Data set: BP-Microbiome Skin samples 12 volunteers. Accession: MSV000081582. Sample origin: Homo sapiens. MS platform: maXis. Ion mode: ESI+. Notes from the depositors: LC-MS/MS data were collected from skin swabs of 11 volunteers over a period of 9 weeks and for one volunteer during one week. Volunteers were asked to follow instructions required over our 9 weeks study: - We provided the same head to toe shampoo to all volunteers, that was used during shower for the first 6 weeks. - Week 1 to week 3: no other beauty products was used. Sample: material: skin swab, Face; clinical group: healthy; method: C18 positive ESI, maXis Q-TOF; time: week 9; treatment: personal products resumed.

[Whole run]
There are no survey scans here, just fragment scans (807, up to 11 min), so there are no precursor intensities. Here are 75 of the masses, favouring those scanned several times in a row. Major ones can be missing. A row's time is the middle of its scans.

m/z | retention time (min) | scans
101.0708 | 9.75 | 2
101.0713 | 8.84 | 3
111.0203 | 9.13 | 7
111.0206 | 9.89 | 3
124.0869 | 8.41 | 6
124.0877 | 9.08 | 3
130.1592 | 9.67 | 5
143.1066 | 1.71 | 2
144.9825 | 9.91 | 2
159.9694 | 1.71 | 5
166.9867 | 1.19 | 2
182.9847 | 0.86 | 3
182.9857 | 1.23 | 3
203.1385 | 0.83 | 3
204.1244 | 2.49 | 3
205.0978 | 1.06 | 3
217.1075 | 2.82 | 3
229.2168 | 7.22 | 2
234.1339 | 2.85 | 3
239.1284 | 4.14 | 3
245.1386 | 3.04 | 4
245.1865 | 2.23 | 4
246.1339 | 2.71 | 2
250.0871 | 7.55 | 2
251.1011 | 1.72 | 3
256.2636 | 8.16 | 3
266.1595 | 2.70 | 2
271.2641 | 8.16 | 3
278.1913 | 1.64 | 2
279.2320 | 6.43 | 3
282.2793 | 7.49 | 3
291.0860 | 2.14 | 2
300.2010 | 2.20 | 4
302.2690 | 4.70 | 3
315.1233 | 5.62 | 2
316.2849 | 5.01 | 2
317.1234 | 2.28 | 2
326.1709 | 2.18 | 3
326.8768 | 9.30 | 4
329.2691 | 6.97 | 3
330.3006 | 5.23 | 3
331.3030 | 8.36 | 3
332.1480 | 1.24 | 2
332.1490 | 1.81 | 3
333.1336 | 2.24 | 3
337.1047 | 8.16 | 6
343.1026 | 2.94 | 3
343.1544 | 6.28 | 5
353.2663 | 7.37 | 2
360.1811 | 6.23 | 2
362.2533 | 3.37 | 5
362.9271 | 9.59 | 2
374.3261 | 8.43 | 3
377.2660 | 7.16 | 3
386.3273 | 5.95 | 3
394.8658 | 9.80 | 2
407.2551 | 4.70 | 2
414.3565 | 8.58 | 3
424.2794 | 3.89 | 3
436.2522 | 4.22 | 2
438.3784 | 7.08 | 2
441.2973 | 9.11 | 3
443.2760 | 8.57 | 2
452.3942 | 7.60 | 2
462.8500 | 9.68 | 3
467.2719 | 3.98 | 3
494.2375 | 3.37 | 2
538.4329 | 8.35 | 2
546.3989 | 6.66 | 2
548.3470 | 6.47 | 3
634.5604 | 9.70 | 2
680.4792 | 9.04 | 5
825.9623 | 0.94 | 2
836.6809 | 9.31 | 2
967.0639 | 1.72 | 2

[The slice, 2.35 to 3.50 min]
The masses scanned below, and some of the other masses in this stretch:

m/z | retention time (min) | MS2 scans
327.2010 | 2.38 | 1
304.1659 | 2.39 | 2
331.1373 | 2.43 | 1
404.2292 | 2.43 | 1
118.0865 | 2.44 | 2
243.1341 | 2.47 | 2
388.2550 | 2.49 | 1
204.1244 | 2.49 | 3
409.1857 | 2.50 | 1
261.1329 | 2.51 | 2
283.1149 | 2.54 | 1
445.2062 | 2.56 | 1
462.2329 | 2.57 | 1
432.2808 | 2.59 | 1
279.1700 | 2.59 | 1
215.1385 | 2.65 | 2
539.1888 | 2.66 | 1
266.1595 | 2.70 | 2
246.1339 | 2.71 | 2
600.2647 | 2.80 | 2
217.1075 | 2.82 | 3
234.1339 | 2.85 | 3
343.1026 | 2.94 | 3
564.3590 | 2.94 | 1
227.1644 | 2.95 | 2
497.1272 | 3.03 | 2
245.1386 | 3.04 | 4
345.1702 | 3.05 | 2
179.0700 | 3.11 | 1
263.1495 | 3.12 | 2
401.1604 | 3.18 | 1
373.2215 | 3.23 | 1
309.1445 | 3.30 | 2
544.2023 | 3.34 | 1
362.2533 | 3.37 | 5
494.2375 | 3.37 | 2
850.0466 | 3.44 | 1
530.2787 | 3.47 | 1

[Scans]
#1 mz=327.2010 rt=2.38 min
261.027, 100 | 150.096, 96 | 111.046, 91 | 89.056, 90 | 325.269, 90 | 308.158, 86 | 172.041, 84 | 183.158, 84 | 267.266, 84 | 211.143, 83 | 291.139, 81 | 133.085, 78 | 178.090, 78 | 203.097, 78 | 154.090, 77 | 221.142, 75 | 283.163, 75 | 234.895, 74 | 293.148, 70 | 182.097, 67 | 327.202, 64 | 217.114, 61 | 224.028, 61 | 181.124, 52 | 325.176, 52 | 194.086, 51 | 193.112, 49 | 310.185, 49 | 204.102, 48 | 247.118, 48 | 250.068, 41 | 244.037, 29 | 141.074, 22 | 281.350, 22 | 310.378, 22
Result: Tentative composition C14H31O8+. Some main peaks are unassigned, so the spectrum may be mixed.

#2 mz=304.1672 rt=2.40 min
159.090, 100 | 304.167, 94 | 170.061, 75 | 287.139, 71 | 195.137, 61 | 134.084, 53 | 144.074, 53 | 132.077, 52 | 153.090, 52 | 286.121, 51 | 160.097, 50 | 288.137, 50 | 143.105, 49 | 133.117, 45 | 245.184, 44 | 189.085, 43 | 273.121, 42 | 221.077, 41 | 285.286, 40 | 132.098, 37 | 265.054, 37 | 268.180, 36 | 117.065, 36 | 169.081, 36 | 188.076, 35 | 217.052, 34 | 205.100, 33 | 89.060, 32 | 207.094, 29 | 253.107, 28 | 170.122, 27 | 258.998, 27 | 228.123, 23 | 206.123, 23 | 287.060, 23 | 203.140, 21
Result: Tentative composition C16H22N3O3+. A better scan would help confirm this.

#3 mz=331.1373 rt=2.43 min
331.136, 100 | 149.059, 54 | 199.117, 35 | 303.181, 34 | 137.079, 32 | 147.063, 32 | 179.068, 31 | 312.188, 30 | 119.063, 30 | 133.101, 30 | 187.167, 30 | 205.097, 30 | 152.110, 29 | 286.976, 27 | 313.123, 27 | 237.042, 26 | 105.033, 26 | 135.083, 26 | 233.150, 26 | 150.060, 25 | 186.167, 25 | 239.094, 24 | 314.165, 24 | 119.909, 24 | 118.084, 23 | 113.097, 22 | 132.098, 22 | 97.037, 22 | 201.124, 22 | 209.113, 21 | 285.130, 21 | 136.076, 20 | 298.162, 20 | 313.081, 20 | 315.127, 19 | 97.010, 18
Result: Neutral losses: CH2O2 to 285.130. By mass alone: 113.097 C7H13O+.

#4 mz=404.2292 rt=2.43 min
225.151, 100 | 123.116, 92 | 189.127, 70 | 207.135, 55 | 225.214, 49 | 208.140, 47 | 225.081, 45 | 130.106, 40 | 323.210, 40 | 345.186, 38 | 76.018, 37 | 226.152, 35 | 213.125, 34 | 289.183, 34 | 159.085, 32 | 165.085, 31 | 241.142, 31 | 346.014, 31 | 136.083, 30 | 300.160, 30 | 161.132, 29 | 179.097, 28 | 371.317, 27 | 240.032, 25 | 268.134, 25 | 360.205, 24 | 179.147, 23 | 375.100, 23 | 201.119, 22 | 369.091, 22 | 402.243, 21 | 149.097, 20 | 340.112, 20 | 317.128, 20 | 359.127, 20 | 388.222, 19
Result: Tentative composition C19H34NO8+. A better scan would help confirm this.

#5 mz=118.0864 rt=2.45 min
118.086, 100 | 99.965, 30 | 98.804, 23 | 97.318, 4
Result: The ion is C5H12NO2+. A better scan would help confirm this.

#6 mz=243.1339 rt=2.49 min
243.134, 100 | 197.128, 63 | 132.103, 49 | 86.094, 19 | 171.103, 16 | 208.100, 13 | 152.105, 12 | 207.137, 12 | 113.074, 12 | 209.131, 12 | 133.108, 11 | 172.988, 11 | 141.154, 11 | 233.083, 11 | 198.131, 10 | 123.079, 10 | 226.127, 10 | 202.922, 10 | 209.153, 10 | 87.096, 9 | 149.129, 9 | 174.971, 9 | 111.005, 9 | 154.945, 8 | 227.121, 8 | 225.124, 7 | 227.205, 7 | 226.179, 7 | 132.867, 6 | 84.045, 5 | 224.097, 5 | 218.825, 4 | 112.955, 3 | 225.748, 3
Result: Ion C11H19N2O4+, likely [M+H]+ of C11H18N2O4; structure open.

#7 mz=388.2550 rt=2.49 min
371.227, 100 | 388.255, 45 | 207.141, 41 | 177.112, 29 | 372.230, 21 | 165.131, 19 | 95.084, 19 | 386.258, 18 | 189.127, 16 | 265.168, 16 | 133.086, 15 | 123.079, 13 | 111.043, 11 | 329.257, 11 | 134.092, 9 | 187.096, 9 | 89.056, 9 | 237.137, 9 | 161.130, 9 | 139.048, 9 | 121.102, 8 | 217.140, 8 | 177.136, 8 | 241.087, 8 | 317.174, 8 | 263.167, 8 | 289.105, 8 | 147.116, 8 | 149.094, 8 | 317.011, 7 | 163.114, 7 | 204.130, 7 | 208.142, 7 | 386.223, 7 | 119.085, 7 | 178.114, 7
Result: Likely Octaethylene glycol, OCCOCCOCCOCCOCCOCCOCCOCCO (C16H34O9, [M+NH4]+). A better scan would help confirm this. Estimated probability 0.78.
Annotated peaks: 95.084 C7H11+; 111.043 C6H7O2+; 119.085 C9H11+; 121.102 C9H13+; 133.086 C6H13O3+ from *CCOCCOCCO; 147.116 C11H15+; 177.112 C8H17O4+ from *CCOCCOCCOCCO; 187.096 C9H15O4+; 189.127 C13H17O+; 371.227 C16H35O9+; 388.255 C16H38NO9+ (precursor)
Structure candidates for C16H34O9 [M+NH4]+, most likely first: Octaethylene glycol, OCCOCCOCCOCCOCCOCCOCCOCCO 78%; something else 22%

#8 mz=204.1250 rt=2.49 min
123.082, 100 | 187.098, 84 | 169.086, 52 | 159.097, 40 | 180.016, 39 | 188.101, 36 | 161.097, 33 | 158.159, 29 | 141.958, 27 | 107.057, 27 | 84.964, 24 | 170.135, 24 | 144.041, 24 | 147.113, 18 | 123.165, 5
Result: The ion is C9H18NO4+. A better scan would help confirm this.

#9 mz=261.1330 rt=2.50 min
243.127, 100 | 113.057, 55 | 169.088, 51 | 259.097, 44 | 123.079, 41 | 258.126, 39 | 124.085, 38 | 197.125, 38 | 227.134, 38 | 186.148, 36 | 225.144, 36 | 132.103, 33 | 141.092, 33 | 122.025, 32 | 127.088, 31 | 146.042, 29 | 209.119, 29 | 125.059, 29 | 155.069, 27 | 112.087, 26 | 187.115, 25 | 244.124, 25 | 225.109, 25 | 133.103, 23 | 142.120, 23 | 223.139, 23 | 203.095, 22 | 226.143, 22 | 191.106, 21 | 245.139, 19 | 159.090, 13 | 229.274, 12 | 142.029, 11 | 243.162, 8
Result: By mass alone: 141.092 C8H13O2+, 127.088 C6H11N2O+.

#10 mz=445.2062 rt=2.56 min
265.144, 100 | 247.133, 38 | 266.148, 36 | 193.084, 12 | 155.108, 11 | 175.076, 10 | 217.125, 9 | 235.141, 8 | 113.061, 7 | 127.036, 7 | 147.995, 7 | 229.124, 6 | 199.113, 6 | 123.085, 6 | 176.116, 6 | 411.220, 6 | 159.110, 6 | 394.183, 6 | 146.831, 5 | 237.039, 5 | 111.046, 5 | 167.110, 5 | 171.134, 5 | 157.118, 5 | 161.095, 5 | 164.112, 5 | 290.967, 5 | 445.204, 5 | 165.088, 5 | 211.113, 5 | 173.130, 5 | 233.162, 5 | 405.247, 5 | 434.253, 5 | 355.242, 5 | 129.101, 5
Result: [M+H]+ of C21H32O10; a weak lead is dihydrophaseic acid 4-O-glucoside, CC(C=CC1(O)C2(C)COC1(C)CC(OC1OC(CO)C(O)C(O)C1O)C2)=CC(=O)O or something close to it. Estimated probability 0.63.
Annotated peaks: 113.061 C6H9O2+; 161.095 C11H13O+; 175.076 C11H11O2+; 199.113 C14H15O+; 211.113 C15H15O+; 237.039 C11H9O6+; 247.133 C15H19O3+; 265.144 C15H21O4+; 445.204 C21H33O10+ (precursor)

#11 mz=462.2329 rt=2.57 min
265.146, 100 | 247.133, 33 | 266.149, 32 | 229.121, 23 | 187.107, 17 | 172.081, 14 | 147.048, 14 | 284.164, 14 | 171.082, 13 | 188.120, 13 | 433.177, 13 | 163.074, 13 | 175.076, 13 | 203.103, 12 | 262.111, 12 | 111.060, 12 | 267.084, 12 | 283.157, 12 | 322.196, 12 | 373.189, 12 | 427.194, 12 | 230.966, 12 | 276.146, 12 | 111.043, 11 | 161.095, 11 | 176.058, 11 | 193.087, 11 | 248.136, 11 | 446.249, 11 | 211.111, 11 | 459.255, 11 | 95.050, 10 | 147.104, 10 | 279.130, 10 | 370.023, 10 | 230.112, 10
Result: Comes out with scan 10, and together they fit one molecule, C21H32O10, as [M+H]+ there and [M+NH4]+ here. The ion is then C21H36NO10+.
Annotated peaks: 95.050 C6H7O+; 111.043 C6H7O2+; 161.095 C11H13O+; 175.076 C11H11O2+; 193.087 C11H13O3+; 211.111 C15H15O+; 229.121 C15H17O2+; 247.133 C15H19O3+; 276.146 C12H22NO6+; 284.164 C18H22NO2+; 427.194 C21H31O9+

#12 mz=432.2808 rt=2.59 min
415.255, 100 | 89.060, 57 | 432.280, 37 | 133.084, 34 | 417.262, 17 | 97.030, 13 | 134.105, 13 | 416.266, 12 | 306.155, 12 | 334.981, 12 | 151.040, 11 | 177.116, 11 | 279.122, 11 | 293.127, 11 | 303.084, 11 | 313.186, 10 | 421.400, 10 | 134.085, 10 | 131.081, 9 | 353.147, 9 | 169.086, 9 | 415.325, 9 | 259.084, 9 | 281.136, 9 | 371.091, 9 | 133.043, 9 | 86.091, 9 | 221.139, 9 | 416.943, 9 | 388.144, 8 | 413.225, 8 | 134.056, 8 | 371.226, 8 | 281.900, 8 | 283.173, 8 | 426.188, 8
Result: Tentative composition C18H42NO10+. This ion alone may not settle the call. Estimated probability 0.83.
Annotated peaks: 89.060 C4H9O2+; 97.030 C5H5O2+; 169.086 C9H13O3+; 221.139 C10H21O5+; 283.173 C12H27O7+; 313.186 C13H29O8+; 371.226 C16H35O9+; 415.255 C18H39O10+; 432.280 C18H42NO10+ (precursor)

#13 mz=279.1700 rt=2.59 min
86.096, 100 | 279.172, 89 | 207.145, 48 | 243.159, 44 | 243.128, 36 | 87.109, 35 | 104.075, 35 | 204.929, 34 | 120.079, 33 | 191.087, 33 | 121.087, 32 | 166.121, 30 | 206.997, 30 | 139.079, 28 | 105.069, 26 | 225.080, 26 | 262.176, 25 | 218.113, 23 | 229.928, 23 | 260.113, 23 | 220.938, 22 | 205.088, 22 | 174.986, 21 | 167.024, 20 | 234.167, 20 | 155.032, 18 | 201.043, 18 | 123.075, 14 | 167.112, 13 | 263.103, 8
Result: Tentative composition C15H23N2O3+. Some main peaks are unassigned, so the spectrum may be mixed.

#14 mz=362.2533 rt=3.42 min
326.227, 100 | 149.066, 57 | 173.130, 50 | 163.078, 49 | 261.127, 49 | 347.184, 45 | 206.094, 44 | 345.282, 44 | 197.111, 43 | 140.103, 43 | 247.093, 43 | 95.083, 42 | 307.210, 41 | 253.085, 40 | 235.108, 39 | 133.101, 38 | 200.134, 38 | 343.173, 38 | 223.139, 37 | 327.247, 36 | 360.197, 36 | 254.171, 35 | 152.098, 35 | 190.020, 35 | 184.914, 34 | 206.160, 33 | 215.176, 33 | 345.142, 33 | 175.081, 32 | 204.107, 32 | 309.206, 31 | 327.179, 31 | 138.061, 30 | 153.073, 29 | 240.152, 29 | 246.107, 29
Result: Tentative composition C18H36NO6+. A better scan would help confirm this. Some main peaks are unassigned, so the spectrum may be mixed.

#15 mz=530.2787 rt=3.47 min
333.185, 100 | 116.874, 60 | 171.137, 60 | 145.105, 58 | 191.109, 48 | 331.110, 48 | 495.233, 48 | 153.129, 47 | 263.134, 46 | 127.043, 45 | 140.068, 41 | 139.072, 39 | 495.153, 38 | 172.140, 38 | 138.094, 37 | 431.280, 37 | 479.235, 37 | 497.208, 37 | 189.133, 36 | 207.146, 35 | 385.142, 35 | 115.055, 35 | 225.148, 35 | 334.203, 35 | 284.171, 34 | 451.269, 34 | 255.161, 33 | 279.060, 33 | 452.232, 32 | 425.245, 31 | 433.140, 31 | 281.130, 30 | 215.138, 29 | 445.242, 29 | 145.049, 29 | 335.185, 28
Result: Neutral losses: C6H6 to 452.232. By mass alone: 153.129 C10H17O+, 115.055 C9H7+.

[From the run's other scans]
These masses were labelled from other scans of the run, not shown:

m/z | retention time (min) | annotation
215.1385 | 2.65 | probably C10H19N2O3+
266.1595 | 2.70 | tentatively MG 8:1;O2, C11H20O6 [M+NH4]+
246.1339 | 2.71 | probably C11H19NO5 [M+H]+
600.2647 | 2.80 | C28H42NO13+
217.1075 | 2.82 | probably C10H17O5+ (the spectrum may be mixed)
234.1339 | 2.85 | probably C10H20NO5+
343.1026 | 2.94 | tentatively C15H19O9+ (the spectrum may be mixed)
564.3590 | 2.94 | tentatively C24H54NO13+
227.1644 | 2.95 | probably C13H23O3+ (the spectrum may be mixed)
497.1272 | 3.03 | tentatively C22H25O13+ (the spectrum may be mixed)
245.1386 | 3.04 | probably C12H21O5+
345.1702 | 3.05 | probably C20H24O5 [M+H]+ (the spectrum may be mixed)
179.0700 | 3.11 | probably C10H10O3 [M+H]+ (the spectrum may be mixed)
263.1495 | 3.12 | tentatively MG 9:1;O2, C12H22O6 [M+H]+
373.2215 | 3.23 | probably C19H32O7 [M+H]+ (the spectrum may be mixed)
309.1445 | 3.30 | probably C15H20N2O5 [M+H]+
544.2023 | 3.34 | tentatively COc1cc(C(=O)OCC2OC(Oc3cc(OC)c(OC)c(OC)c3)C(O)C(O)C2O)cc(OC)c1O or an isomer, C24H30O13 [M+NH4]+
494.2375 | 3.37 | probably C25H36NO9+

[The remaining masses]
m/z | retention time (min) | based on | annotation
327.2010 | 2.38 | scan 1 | tentatively C14H31O8+ (the spectrum may be mixed)
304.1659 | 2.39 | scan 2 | tentatively C16H22N3O3+
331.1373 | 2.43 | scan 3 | not assigned
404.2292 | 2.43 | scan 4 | tentatively C19H34NO8+
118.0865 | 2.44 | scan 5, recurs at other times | probably C5H12NO2+ (perhaps background, or a peak's tail)
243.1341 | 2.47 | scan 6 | probably C11H18N2O4 [M+H]+
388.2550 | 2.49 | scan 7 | likely Octaethylene glycol, C16H34O9 [M+NH4]+, usually a lab contaminant
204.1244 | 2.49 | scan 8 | probably C9H18NO4+
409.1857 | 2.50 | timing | probably [M+K]+ of the molecule that gives 388.2550 (likely Octaethylene glycol), usually a lab contaminant
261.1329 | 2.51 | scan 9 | not assigned
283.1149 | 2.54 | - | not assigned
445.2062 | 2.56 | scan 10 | tentatively dihydrophaseic acid 4-O-glucoside or an isomer, C21H32O10 [M+H]+
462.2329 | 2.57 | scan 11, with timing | probably [M+NH4]+ of the molecule that gives 445.2062 (tentatively dihydrophaseic acid 4-O-glucoside or an isomer)
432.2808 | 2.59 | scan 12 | tentatively C18H42NO10+
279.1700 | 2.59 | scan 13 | tentatively C15H23N2O3+ (the spectrum may be mixed)
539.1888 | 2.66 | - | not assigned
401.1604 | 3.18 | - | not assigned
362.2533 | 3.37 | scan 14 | tentatively C18H36NO6+ (the spectrum may be mixed)
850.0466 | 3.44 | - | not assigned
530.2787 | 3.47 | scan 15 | not assigned

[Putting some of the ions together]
- At 2.49 min, 2 masses probably come from one molecule, likely Octaethylene glycol (C16H34O9), usually a lab contaminant: 388.2550 [M+NH4]+ and 409.1857 [M+K]+.
- At 2.56 min, 2 masses probably come from one molecule, tentatively dihydrophaseic acid 4-O-glucoside or an isomer (C21H32O10): 445.2062 [M+H]+ and 462.2329 [M+NH4]+.